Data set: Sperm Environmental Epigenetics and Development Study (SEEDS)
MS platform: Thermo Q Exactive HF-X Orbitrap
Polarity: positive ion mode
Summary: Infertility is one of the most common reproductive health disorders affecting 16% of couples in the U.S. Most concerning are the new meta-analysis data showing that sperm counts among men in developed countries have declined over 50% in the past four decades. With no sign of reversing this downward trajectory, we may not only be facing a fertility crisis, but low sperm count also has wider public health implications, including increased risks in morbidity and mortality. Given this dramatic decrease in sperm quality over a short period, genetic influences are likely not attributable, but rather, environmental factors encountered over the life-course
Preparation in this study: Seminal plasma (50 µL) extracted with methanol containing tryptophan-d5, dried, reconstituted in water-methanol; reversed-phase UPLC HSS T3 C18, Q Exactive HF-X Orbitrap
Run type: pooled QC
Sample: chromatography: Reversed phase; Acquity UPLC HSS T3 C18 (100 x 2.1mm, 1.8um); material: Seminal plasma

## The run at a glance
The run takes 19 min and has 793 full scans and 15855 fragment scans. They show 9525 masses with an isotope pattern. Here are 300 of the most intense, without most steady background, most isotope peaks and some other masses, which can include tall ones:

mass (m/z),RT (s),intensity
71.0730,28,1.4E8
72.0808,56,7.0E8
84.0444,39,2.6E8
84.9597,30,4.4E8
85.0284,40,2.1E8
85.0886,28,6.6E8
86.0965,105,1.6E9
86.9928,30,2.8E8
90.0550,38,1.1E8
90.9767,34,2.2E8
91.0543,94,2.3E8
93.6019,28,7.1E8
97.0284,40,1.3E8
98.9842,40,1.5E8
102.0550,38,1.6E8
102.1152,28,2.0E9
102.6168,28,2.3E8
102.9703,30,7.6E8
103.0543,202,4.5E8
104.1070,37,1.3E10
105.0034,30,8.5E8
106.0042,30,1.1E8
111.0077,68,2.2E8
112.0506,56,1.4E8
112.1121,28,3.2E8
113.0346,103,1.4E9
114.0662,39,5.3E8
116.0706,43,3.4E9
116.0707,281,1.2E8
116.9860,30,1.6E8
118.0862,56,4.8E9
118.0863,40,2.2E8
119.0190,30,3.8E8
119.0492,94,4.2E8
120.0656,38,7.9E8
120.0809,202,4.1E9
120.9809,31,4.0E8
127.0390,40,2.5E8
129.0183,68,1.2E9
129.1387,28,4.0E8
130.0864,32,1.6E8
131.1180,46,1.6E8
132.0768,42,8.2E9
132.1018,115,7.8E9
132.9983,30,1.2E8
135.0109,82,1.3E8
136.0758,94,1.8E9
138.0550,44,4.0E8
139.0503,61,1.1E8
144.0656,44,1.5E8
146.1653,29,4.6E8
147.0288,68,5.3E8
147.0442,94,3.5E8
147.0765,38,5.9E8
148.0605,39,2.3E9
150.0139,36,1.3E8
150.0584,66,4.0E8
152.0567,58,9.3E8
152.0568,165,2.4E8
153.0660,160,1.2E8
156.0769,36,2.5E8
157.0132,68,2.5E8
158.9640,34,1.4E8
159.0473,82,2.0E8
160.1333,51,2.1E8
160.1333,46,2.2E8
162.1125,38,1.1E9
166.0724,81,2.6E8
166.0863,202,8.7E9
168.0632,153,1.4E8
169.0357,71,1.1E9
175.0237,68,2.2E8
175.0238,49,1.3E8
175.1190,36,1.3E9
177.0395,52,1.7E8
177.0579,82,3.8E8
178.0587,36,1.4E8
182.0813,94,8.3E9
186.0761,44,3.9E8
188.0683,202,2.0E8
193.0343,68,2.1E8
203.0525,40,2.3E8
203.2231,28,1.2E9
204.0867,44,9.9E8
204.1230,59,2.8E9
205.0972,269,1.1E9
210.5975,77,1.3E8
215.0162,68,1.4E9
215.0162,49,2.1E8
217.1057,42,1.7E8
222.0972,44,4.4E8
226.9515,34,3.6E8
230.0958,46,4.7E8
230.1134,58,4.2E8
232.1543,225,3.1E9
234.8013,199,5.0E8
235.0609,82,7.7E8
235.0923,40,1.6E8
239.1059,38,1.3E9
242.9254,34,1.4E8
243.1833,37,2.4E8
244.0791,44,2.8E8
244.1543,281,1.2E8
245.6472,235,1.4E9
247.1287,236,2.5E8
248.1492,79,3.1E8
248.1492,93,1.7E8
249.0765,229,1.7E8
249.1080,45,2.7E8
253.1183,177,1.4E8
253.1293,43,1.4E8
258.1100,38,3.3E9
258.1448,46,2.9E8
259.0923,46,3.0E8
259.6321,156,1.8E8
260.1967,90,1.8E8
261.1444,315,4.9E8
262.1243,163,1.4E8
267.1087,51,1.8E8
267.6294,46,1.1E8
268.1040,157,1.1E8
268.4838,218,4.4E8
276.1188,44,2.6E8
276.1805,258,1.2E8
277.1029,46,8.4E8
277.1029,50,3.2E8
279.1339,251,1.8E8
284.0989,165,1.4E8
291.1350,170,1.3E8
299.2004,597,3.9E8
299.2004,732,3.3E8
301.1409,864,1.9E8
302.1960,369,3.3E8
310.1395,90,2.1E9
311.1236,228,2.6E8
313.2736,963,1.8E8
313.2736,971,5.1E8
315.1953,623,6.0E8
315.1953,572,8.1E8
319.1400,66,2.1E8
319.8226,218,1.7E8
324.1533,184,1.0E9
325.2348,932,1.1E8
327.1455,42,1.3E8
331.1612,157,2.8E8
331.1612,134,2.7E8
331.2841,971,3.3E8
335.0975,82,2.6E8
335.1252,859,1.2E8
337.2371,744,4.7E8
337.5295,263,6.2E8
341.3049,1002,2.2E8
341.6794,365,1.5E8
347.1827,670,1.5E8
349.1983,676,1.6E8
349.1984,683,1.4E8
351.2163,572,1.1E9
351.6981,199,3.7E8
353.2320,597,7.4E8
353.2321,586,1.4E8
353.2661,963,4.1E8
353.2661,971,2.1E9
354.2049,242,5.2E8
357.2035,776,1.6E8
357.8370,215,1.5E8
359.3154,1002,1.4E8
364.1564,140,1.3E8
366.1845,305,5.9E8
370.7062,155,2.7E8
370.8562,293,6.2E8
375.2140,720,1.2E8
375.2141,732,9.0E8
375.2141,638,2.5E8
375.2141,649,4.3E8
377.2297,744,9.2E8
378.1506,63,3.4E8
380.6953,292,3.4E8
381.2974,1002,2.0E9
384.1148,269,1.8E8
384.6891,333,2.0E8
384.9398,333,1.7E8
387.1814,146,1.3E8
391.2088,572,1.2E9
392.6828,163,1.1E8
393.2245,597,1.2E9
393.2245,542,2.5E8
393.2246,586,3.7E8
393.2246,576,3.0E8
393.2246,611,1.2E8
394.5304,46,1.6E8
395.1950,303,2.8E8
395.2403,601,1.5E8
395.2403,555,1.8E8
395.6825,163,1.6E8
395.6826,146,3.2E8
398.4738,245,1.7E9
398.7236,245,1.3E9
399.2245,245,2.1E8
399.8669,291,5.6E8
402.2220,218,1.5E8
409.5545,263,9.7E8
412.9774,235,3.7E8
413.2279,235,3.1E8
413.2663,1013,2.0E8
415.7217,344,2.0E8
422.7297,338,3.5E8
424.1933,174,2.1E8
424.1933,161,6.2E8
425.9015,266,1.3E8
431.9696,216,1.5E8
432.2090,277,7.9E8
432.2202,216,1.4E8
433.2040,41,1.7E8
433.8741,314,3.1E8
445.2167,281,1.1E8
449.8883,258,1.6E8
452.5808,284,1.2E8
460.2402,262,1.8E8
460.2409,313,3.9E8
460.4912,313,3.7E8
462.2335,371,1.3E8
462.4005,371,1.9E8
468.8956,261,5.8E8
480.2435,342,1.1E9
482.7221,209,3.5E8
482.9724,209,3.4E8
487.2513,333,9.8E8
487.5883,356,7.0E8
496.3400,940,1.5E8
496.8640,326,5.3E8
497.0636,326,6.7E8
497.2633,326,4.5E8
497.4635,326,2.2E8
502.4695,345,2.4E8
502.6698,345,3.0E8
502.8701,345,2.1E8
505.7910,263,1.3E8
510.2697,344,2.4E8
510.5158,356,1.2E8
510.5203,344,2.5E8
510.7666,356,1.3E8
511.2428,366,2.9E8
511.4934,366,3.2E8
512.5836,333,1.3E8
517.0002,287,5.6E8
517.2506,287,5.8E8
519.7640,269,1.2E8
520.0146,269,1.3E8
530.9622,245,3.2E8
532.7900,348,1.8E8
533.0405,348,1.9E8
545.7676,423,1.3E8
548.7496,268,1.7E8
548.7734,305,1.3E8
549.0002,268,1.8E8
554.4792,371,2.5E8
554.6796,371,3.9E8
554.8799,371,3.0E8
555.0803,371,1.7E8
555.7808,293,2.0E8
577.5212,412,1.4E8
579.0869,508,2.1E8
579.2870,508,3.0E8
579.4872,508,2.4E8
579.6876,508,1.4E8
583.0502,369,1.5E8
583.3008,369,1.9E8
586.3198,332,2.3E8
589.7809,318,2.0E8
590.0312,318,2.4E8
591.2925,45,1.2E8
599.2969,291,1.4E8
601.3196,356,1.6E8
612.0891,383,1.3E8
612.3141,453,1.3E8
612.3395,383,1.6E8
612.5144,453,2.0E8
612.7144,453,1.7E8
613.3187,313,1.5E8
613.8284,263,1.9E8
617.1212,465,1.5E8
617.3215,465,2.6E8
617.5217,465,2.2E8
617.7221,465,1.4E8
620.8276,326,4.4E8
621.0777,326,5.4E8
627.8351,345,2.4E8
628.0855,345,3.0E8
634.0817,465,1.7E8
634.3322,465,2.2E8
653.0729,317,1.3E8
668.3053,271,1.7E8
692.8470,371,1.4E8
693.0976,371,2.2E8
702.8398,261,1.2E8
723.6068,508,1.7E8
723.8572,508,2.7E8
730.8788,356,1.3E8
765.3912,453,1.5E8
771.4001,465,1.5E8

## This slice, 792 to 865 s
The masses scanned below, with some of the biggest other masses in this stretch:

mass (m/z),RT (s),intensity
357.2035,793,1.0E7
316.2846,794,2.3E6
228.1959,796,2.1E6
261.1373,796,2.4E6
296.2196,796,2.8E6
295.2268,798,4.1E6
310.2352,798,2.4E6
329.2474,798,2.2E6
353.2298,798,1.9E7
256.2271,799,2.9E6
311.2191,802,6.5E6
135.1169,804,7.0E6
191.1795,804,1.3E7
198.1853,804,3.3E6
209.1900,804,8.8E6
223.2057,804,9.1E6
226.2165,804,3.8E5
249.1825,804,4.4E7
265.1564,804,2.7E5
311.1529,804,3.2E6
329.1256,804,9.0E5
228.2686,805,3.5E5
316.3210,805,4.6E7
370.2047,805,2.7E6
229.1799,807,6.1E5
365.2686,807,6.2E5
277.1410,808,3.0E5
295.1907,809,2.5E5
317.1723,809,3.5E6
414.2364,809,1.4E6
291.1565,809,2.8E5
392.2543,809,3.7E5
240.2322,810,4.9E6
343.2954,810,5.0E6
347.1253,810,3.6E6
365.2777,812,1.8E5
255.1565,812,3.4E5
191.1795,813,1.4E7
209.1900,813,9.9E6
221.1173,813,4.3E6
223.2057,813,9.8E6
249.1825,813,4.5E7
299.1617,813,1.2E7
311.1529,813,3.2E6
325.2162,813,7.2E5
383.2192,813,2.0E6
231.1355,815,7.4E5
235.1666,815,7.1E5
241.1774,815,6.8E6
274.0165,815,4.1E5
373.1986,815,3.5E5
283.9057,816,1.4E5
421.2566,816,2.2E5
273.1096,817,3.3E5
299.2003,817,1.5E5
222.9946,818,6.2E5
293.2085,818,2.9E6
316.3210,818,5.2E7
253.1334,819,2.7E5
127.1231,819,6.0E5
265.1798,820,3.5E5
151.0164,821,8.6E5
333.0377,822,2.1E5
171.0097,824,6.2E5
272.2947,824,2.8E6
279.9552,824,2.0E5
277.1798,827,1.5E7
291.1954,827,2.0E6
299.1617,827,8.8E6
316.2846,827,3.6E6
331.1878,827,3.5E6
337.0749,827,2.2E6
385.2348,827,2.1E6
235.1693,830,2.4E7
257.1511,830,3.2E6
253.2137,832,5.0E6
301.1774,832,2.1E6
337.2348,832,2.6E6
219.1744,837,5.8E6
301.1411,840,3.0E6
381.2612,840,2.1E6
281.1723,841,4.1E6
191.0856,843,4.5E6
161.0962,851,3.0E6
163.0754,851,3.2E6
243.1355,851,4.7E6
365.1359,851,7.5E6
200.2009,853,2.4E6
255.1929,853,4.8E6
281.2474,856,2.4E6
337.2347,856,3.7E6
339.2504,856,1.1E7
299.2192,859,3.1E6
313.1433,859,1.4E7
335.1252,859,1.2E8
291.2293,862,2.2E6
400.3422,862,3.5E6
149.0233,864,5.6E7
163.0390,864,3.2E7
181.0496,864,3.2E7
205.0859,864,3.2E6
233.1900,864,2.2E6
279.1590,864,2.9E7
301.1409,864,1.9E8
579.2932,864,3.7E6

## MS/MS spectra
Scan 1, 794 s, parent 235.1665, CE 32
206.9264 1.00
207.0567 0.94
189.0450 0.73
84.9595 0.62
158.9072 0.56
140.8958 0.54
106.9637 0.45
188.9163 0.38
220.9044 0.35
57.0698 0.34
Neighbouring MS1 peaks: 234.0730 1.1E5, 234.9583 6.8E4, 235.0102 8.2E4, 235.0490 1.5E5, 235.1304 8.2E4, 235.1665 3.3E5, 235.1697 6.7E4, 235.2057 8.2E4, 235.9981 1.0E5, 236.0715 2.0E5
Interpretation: Fragments with one fitting formula: 57.0698 C4H9+. No confident formula. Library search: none. The spectrum may be mixed.

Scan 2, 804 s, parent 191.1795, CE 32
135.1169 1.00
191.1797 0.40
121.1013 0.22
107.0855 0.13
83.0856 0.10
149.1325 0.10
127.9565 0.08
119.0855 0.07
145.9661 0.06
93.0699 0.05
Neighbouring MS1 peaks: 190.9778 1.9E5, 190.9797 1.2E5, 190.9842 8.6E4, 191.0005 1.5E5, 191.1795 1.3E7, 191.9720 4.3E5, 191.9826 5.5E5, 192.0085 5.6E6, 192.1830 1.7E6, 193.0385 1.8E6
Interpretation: Peaks explained: 135.1169 C10H15+, 121.1013 C9H13+, 107.0855 C8H11+, 83.0856 C6H11+. Ion formula C14H23+; adduct and structure open.

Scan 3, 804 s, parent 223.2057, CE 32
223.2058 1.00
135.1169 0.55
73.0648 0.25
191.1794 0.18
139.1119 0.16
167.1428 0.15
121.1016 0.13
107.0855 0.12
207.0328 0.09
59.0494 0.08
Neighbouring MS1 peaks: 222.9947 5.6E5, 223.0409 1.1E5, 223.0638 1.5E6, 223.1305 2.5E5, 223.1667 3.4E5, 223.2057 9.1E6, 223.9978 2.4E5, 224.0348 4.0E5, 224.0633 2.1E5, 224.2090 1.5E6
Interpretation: Ion formula C15H27O+; adduct and structure open.

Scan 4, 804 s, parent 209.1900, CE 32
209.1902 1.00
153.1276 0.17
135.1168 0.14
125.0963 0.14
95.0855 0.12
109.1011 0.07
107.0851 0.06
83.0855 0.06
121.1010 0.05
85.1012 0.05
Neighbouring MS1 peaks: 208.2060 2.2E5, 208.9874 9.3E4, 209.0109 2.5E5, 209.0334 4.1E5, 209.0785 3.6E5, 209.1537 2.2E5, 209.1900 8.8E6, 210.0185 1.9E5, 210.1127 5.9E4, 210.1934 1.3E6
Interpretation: Fragments: 153.1276 C10H17O+, 135.1168 C10H15+. Ion formula C14H25O+; adduct and structure open.

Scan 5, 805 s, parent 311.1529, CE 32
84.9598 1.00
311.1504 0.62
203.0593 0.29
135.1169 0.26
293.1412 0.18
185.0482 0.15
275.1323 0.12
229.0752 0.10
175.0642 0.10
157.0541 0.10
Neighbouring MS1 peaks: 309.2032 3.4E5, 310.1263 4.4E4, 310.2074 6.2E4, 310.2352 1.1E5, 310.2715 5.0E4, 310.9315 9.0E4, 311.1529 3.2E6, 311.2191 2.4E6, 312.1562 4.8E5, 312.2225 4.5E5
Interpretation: Precursor loses 2 H2O to 275.1323. Fragments with one fitting formula: 135.1169 C10H15+. No confident formula. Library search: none.

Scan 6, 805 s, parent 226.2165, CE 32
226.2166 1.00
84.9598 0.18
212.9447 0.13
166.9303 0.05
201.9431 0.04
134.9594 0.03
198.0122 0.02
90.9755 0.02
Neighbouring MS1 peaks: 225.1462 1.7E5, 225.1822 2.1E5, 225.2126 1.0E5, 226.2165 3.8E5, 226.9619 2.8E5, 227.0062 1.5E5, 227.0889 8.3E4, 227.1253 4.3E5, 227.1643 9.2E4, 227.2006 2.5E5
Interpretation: Best ion formula, uncertain: C14H28NO+. Another ion of the same compound would help confirm this. The spectrum may be mixed.

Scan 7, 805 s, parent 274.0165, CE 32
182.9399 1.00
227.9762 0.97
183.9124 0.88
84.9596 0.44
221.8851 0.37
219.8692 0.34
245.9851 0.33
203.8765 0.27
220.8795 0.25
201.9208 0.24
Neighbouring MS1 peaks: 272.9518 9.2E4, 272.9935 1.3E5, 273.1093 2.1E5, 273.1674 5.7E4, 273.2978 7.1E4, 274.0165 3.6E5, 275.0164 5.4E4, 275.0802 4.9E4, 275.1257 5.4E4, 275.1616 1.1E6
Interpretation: Likely inorganic or metal-containing ion.

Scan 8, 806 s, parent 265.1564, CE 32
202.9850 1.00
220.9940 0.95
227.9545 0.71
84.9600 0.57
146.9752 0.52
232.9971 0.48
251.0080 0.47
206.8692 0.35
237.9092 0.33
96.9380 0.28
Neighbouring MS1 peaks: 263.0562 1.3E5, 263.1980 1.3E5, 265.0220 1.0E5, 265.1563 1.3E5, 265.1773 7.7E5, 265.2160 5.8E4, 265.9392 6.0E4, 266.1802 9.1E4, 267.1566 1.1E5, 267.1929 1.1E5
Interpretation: Best ion formula, uncertain: C14H26KO2+. Another ion of the same compound would help confirm this. The spectrum may be mixed.

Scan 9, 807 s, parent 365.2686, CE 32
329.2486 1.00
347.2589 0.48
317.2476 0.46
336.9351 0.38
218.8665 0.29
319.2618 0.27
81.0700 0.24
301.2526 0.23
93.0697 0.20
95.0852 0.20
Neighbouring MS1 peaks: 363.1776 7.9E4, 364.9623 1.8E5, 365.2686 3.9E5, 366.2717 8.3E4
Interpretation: Precursor loses H2O to 347.2589, 2 H2O to 329.2486, CH2O2 + H2O to 301.2526. Tentatively 7(RS)-7-F2t-dihomo-IsoP (LMFA03110363), CCCCCC=CCC1C(O)CC(O)C1C=CC(O)CCCCCC(=O)O or a related isomer (C22H38O5, [M+H-H2O]+).

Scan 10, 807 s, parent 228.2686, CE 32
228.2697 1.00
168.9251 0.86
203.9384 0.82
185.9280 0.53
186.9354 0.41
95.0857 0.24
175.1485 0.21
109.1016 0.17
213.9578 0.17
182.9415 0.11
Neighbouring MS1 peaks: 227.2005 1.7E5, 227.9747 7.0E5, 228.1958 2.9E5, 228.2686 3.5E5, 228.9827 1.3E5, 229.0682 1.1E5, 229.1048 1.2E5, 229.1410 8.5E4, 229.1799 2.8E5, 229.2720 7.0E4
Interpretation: Best ion formula, uncertain: C15H34N+. The call may need more than this one scan. Much of the strong signal is not assigned to this ion. The spectrum may be mixed.

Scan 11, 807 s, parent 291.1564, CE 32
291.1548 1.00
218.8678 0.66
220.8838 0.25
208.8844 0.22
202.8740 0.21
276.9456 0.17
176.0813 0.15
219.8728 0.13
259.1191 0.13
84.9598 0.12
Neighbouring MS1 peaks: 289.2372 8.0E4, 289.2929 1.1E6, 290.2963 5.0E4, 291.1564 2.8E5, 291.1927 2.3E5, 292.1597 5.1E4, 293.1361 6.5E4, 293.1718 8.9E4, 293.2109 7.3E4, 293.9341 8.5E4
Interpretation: Likely inorganic or metal-containing ion.

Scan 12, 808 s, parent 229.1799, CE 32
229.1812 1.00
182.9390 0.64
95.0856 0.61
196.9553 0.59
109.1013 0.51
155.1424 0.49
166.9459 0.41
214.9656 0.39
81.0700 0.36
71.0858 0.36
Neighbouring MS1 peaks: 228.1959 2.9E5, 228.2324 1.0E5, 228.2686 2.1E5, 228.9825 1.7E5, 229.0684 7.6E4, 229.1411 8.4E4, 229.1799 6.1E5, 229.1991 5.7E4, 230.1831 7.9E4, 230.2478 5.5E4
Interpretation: Fragments: 109.1013 C8H13+, 95.0856 C7H11+. Best ion formula, uncertain: C13H25O3+.

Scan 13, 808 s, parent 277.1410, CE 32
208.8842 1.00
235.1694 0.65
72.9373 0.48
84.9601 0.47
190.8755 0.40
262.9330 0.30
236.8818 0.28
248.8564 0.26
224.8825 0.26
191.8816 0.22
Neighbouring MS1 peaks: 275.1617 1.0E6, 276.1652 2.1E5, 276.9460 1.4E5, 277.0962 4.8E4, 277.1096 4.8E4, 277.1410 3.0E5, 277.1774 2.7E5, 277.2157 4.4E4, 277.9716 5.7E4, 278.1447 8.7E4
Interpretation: Likely inorganic or metal-containing ion. The spectrum may be mixed.

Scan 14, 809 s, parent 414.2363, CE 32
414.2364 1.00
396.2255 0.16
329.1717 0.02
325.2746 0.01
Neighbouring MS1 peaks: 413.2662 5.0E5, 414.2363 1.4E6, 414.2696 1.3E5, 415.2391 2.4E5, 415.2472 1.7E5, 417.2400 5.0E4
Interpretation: Precursor loses H2O to 396.2255. Likely formula C21H33N3O4 ([M+Na]+, ion C21H33N3NaO4+). Another ion of the same compound would help confirm this.

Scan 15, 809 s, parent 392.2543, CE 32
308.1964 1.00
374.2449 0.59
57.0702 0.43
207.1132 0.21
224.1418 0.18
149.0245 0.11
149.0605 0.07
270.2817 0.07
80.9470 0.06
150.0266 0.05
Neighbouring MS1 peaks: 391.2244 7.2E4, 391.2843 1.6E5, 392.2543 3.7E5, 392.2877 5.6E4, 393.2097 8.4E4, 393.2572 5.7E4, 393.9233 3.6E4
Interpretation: Precursor loses H2O to 374.2449. Likely formula C21H33N3O4 ([M+H]+, ion C21H34N3O4+).
Structure candidates for C21H33N3O4 [M+H]+, most likely first: CC(C)(C)C(=O)Nc1cc(NC(=O)C(C)(C)C)c(O)c(NC(=O)C(C)(C)C)c1 (in silico): 0.19; not listed: 0.81

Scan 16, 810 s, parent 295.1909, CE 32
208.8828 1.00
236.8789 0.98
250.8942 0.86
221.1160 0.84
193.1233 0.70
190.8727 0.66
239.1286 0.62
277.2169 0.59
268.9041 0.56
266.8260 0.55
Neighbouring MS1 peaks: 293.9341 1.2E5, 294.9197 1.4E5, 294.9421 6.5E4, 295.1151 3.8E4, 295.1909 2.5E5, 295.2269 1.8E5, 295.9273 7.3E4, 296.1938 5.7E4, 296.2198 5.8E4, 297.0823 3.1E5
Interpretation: Precursor loses C4H8 to 239.1286. No confident formula. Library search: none. The spectrum may be mixed.

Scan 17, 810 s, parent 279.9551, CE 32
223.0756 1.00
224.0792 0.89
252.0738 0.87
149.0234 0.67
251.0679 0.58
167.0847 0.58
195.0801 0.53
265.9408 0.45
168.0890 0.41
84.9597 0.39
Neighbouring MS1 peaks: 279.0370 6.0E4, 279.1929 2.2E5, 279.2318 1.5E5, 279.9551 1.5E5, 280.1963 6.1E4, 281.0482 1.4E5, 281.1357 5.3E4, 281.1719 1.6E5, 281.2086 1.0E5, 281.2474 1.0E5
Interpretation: Likely inorganic or metal-containing ion. A better scan would help confirm this. The spectrum may be mixed.

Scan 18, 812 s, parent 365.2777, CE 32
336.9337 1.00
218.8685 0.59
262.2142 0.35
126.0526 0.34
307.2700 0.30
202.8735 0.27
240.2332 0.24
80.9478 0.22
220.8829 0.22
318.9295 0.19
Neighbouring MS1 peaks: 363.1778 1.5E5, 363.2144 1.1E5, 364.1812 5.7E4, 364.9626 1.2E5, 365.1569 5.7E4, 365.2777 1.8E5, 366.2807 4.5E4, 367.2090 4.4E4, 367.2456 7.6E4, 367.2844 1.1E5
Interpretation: Fragment formulas: 262.2142 C15H29NNaO+, 240.2332 C15H30NO+, 126.0526 C4H9NNaO2+. Best ion formula, uncertain: C19H38N2NaO3+. Much of the strong signal is not assigned to this ion.

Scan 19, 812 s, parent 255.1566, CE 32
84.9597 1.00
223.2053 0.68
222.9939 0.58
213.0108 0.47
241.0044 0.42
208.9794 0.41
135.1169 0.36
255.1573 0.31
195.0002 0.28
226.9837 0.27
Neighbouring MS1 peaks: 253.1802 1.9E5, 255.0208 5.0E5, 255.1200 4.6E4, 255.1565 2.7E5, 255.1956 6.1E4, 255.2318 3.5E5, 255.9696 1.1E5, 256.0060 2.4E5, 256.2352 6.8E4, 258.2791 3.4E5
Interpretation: No confident formula. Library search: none. The spectrum may be mixed.

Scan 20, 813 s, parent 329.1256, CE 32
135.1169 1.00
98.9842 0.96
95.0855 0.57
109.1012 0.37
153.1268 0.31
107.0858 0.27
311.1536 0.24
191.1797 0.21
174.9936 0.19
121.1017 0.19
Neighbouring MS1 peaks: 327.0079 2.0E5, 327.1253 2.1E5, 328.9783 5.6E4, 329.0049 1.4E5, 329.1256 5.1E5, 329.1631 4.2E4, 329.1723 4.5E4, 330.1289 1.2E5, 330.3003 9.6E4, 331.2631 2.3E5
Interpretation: Fragments with one fitting formula: 135.1169 C10H15+, 121.1017 C9H13+, 109.1012 C8H13+, 107.0858 C8H11+, 95.0855 C7H11+. Formula candidates: C15H22ClN2O4+ 0.14. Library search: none.

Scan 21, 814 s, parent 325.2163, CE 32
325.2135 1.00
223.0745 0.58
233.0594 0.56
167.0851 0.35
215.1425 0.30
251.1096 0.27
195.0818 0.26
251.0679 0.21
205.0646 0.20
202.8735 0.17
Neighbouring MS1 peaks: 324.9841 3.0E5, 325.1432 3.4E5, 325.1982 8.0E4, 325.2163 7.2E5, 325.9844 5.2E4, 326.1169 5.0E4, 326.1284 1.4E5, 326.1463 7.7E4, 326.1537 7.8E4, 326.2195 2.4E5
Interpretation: No confident formula. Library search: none.

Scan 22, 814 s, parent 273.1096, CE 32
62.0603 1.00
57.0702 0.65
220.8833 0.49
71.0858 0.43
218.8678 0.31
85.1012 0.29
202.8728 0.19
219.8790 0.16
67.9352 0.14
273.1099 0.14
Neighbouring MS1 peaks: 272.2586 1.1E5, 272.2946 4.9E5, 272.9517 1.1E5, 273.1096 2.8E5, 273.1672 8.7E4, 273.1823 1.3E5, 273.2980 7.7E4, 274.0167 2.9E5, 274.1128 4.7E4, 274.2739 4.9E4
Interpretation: Likely inorganic or metal-containing ion. A better scan would help confirm this. The spectrum may be mixed.

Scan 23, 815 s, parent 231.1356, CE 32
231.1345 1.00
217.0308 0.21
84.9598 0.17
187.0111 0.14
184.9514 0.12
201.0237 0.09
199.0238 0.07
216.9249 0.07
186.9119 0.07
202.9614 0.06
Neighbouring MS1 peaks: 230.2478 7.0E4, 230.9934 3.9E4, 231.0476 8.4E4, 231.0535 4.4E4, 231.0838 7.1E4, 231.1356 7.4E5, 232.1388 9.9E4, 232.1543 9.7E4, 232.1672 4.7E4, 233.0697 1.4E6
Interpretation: Best ion formula, uncertain: C13H20NaO2+. Another ion of the same compound would help confirm this.

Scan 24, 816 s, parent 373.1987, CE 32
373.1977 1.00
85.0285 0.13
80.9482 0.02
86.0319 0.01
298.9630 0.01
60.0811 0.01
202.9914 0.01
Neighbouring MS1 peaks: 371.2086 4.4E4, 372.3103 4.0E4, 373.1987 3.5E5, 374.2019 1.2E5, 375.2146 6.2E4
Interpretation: Fragments with one fitting formula: 85.0285 C4H5O2+, 60.0811 C3H10N+. Often a marker: 85.0285 (the acylcarnitine marker); isomers are possible. No confident formula. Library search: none.

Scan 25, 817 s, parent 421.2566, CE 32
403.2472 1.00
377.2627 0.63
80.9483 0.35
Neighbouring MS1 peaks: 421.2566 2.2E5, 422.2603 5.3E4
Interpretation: Precursor loses H2O to 403.2472. Best ion formula, uncertain: C22H38NaO6+. A better scan would help confirm this.

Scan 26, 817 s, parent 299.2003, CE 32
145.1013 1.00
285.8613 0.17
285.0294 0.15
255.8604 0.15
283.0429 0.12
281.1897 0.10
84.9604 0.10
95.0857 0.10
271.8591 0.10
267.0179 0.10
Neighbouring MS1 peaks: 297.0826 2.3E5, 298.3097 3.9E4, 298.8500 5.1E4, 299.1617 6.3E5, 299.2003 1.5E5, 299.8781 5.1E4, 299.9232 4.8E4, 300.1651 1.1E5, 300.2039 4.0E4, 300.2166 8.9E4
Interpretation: Fragments: 281.1897 C20H25O+, 145.1013 C11H13+, 95.0857 C7H11+. Best ion formula, uncertain: C20H27O2+. The spectrum may be mixed.

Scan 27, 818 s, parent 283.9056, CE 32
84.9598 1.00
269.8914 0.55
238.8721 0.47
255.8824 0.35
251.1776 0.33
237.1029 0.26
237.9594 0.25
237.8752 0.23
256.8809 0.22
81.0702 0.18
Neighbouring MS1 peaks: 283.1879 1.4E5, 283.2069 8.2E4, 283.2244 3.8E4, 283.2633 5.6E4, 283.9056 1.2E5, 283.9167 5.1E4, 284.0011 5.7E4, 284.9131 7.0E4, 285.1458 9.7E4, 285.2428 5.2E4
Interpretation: Likely inorganic or metal-containing ion. The spectrum may be mixed.

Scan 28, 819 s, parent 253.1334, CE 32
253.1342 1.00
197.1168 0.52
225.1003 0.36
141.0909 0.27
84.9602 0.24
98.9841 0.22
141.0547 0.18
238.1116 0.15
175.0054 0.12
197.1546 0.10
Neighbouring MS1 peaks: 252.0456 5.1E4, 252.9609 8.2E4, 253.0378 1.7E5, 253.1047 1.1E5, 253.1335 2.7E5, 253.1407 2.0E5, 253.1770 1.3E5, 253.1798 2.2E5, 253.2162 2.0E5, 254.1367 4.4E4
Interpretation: No confident formula. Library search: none. The spectrum may be mixed.

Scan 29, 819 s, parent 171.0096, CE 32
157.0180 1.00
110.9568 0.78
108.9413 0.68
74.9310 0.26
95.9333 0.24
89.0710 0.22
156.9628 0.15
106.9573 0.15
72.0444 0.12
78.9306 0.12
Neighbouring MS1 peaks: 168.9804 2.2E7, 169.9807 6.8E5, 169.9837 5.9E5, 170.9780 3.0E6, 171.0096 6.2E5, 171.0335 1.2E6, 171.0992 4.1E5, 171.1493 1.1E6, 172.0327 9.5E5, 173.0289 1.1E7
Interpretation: Likely inorganic or metal-containing ion. The spectrum may be mixed.

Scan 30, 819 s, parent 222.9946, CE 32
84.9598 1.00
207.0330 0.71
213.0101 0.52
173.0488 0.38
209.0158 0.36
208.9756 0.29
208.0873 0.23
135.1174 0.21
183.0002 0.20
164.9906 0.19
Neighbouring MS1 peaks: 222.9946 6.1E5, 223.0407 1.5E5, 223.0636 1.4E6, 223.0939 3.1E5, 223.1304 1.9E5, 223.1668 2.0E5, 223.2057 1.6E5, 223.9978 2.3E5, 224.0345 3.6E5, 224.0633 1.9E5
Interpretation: No confident formula. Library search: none. The spectrum may be mixed.

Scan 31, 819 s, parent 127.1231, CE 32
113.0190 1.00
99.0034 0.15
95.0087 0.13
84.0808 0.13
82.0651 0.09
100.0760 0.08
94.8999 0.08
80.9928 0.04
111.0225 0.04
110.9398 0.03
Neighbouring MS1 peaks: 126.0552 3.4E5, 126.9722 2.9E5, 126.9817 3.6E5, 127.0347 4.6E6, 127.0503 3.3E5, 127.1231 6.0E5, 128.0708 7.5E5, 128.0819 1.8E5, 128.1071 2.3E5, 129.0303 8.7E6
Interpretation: Best ion formula, uncertain: C7H15N2+. The call may need more than this one scan. Much of the strong signal is not assigned to this ion. The spectrum may be mixed.

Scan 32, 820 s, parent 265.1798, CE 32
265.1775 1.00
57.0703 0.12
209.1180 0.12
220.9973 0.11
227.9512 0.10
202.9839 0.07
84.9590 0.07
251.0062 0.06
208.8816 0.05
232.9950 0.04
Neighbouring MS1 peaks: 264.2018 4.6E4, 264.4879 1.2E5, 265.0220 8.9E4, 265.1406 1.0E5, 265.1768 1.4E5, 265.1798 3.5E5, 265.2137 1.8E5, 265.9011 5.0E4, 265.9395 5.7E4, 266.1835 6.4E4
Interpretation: Precursor loses C4H8 to 209.1180. Fragments with one fitting formula: 57.0703 C4H9+. No confident formula. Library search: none. The spectrum may be mixed.

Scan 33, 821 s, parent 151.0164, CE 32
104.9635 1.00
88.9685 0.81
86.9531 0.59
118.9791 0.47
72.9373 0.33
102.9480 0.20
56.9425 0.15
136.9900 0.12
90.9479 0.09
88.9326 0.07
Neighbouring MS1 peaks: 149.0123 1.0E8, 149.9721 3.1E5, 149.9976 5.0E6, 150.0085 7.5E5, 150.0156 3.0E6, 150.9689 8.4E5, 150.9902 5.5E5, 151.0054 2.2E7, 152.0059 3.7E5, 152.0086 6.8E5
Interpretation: Likely inorganic or metal-containing ion. The spectrum may be mixed.

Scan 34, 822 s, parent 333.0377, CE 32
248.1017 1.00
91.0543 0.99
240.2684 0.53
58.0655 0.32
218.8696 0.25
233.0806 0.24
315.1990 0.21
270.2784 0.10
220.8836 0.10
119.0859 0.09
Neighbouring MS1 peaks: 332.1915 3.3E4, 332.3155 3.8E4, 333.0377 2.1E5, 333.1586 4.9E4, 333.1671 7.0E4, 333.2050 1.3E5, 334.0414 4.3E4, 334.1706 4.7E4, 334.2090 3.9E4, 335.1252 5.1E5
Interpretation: Fragments with one fitting formula: 119.0859 C9H11+, 91.0543 C7H7+, 58.0655 C3H8N+. Often a marker: 91.0543 (benzyl or tropylium); isomers are possible. No confident formula. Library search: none. The spectrum may be mixed.

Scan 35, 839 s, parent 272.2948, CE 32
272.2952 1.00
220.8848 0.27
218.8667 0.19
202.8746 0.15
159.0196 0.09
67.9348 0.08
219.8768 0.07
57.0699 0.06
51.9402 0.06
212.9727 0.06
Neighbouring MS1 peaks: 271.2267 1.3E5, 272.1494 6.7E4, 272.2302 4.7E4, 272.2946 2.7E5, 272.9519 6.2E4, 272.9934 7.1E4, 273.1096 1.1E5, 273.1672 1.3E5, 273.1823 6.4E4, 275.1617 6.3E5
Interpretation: Best ion formula, uncertain: C17H38NO+. The call may need more than this one scan.

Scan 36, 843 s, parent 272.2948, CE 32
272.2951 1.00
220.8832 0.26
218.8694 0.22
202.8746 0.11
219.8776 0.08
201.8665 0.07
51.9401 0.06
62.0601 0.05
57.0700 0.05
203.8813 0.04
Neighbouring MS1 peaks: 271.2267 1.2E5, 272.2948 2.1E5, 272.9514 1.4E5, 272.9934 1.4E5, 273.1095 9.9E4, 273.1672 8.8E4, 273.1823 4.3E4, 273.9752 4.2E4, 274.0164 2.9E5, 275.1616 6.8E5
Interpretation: Best ion formula, uncertain: C17H38NO+. The call may need more than this one scan. The spectrum may be mixed.

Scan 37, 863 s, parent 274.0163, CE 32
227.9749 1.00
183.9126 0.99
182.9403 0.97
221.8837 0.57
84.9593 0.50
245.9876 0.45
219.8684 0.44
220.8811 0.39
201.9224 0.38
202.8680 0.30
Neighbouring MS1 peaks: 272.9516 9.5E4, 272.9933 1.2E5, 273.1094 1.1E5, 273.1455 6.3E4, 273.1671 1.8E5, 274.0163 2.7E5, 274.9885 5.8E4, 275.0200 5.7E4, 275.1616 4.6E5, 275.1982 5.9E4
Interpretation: Likely inorganic or metal-containing ion.

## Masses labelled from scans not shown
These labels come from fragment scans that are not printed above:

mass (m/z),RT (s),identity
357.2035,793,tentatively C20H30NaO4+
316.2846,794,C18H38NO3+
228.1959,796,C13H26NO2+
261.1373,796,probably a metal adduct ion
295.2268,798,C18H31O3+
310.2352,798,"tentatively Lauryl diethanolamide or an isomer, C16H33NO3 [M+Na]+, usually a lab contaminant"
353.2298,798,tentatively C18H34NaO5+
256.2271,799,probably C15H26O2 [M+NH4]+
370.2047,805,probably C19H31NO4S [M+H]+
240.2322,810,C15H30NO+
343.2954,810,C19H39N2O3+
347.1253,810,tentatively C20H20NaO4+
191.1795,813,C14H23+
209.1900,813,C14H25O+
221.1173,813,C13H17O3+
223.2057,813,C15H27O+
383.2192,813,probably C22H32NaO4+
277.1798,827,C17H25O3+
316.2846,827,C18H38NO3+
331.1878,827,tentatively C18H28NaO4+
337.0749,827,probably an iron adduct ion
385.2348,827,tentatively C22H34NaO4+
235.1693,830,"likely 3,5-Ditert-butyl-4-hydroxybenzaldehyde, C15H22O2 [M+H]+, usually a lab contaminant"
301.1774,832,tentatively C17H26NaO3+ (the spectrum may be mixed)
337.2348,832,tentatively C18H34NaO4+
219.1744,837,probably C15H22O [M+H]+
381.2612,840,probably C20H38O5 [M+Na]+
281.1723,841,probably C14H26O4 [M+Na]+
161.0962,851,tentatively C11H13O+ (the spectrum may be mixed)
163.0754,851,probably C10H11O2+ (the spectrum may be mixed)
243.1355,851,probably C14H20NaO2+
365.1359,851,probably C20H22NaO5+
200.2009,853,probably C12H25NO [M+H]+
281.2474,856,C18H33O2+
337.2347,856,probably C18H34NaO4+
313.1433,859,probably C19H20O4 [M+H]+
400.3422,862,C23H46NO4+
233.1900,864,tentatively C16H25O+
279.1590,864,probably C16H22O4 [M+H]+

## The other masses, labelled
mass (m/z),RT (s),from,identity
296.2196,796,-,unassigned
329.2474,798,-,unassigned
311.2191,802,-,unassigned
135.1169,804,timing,probably an in-source fragment of the molecule that gives 209.1900 (C14H25O+)
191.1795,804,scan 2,C14H23+
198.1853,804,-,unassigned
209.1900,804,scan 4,C14H25O+
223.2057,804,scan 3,C15H27O+
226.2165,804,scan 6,tentatively C14H28NO+ (the spectrum may be mixed)
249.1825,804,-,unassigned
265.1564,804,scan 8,tentatively C14H26KO2+ (the spectrum may be mixed)
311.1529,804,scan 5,unassigned
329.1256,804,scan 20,unassigned
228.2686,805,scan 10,tentatively C15H34N+ (the spectrum may be mixed)
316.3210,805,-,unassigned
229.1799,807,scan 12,tentatively C13H25O3+
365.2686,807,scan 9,"tentatively 7(RS)-7-F2t-dihomo-IsoP (LMFA03110363) or an isomer, C22H38O5 [M+H-H2O]+"
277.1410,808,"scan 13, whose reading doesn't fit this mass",unassigned
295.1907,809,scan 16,unassigned
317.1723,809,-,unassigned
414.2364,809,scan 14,probably C21H33N3O4 [M+Na]+
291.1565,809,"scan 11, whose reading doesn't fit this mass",unassigned
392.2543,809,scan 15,probably C21H33N3O4 [M+H]+
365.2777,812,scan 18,tentatively C19H38N2NaO3+ (the spectrum may be mixed)
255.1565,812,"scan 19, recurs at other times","unassigned (perhaps background, or a peak's tail)"
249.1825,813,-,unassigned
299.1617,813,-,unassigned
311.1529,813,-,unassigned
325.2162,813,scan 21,unassigned
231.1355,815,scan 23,tentatively C13H20NaO2+
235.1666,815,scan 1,unassigned
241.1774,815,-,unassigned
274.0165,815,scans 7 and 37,probably an inorganic or metal-containing ion
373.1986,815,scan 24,unassigned
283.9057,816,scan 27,probably an inorganic or metal-containing ion
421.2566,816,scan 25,tentatively C22H38NaO6+
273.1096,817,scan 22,probably an inorganic or metal-containing ion
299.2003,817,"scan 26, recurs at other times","tentatively C20H27O2+ (the spectrum may be mixed) (perhaps background, or a peak's tail)"
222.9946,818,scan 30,unassigned
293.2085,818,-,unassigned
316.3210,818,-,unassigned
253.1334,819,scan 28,unassigned
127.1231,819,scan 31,tentatively C7H15N2+ (the spectrum may be mixed)
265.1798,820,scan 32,unassigned
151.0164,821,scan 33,probably an inorganic or metal-containing ion
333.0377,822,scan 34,unassigned
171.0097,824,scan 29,probably an inorganic or metal-containing ion
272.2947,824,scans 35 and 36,tentatively C17H38NO+
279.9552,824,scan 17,probably an inorganic or metal-containing ion
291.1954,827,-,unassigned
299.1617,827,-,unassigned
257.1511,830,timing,"probably [M+Na]+ of the molecule that gives 235.1693 (likely 3,5-Ditert-butyl-4-hydroxybenzaldehyde), usually a lab contaminant"
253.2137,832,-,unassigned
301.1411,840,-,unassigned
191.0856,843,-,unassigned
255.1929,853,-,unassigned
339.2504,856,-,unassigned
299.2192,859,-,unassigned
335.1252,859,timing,probably [M+Na]+ of the molecule that gives 313.1433 (C19H20O4)
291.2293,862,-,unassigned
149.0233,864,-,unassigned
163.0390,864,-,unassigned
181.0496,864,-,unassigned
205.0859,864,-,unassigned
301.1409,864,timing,probably [M+Na]+ of the molecule that gives 279.1590 (C16H22O4)
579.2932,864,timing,probably [2M+Na]+ of the molecule that gives 279.1590 (C16H22O4)

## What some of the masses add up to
- At 830 s, 2 masses probably come from one molecule, likely 3,5-Ditert-butyl-4-hydroxybenzaldehyde (C15H22O2), usually a lab contaminant: 235.1693 [M+H]+ and 257.1511 [M+Na]+.
- At 859 s, 2 masses probably come from one molecule, C19H20O4: 313.1433 [M+H]+ and 335.1252 [M+Na]+.
- At 864 s, 3 masses probably come from one molecule, C16H22O4: 279.1590 [M+H]+, 301.1409 [M+Na]+ and 579.2932 [2M+Na]+.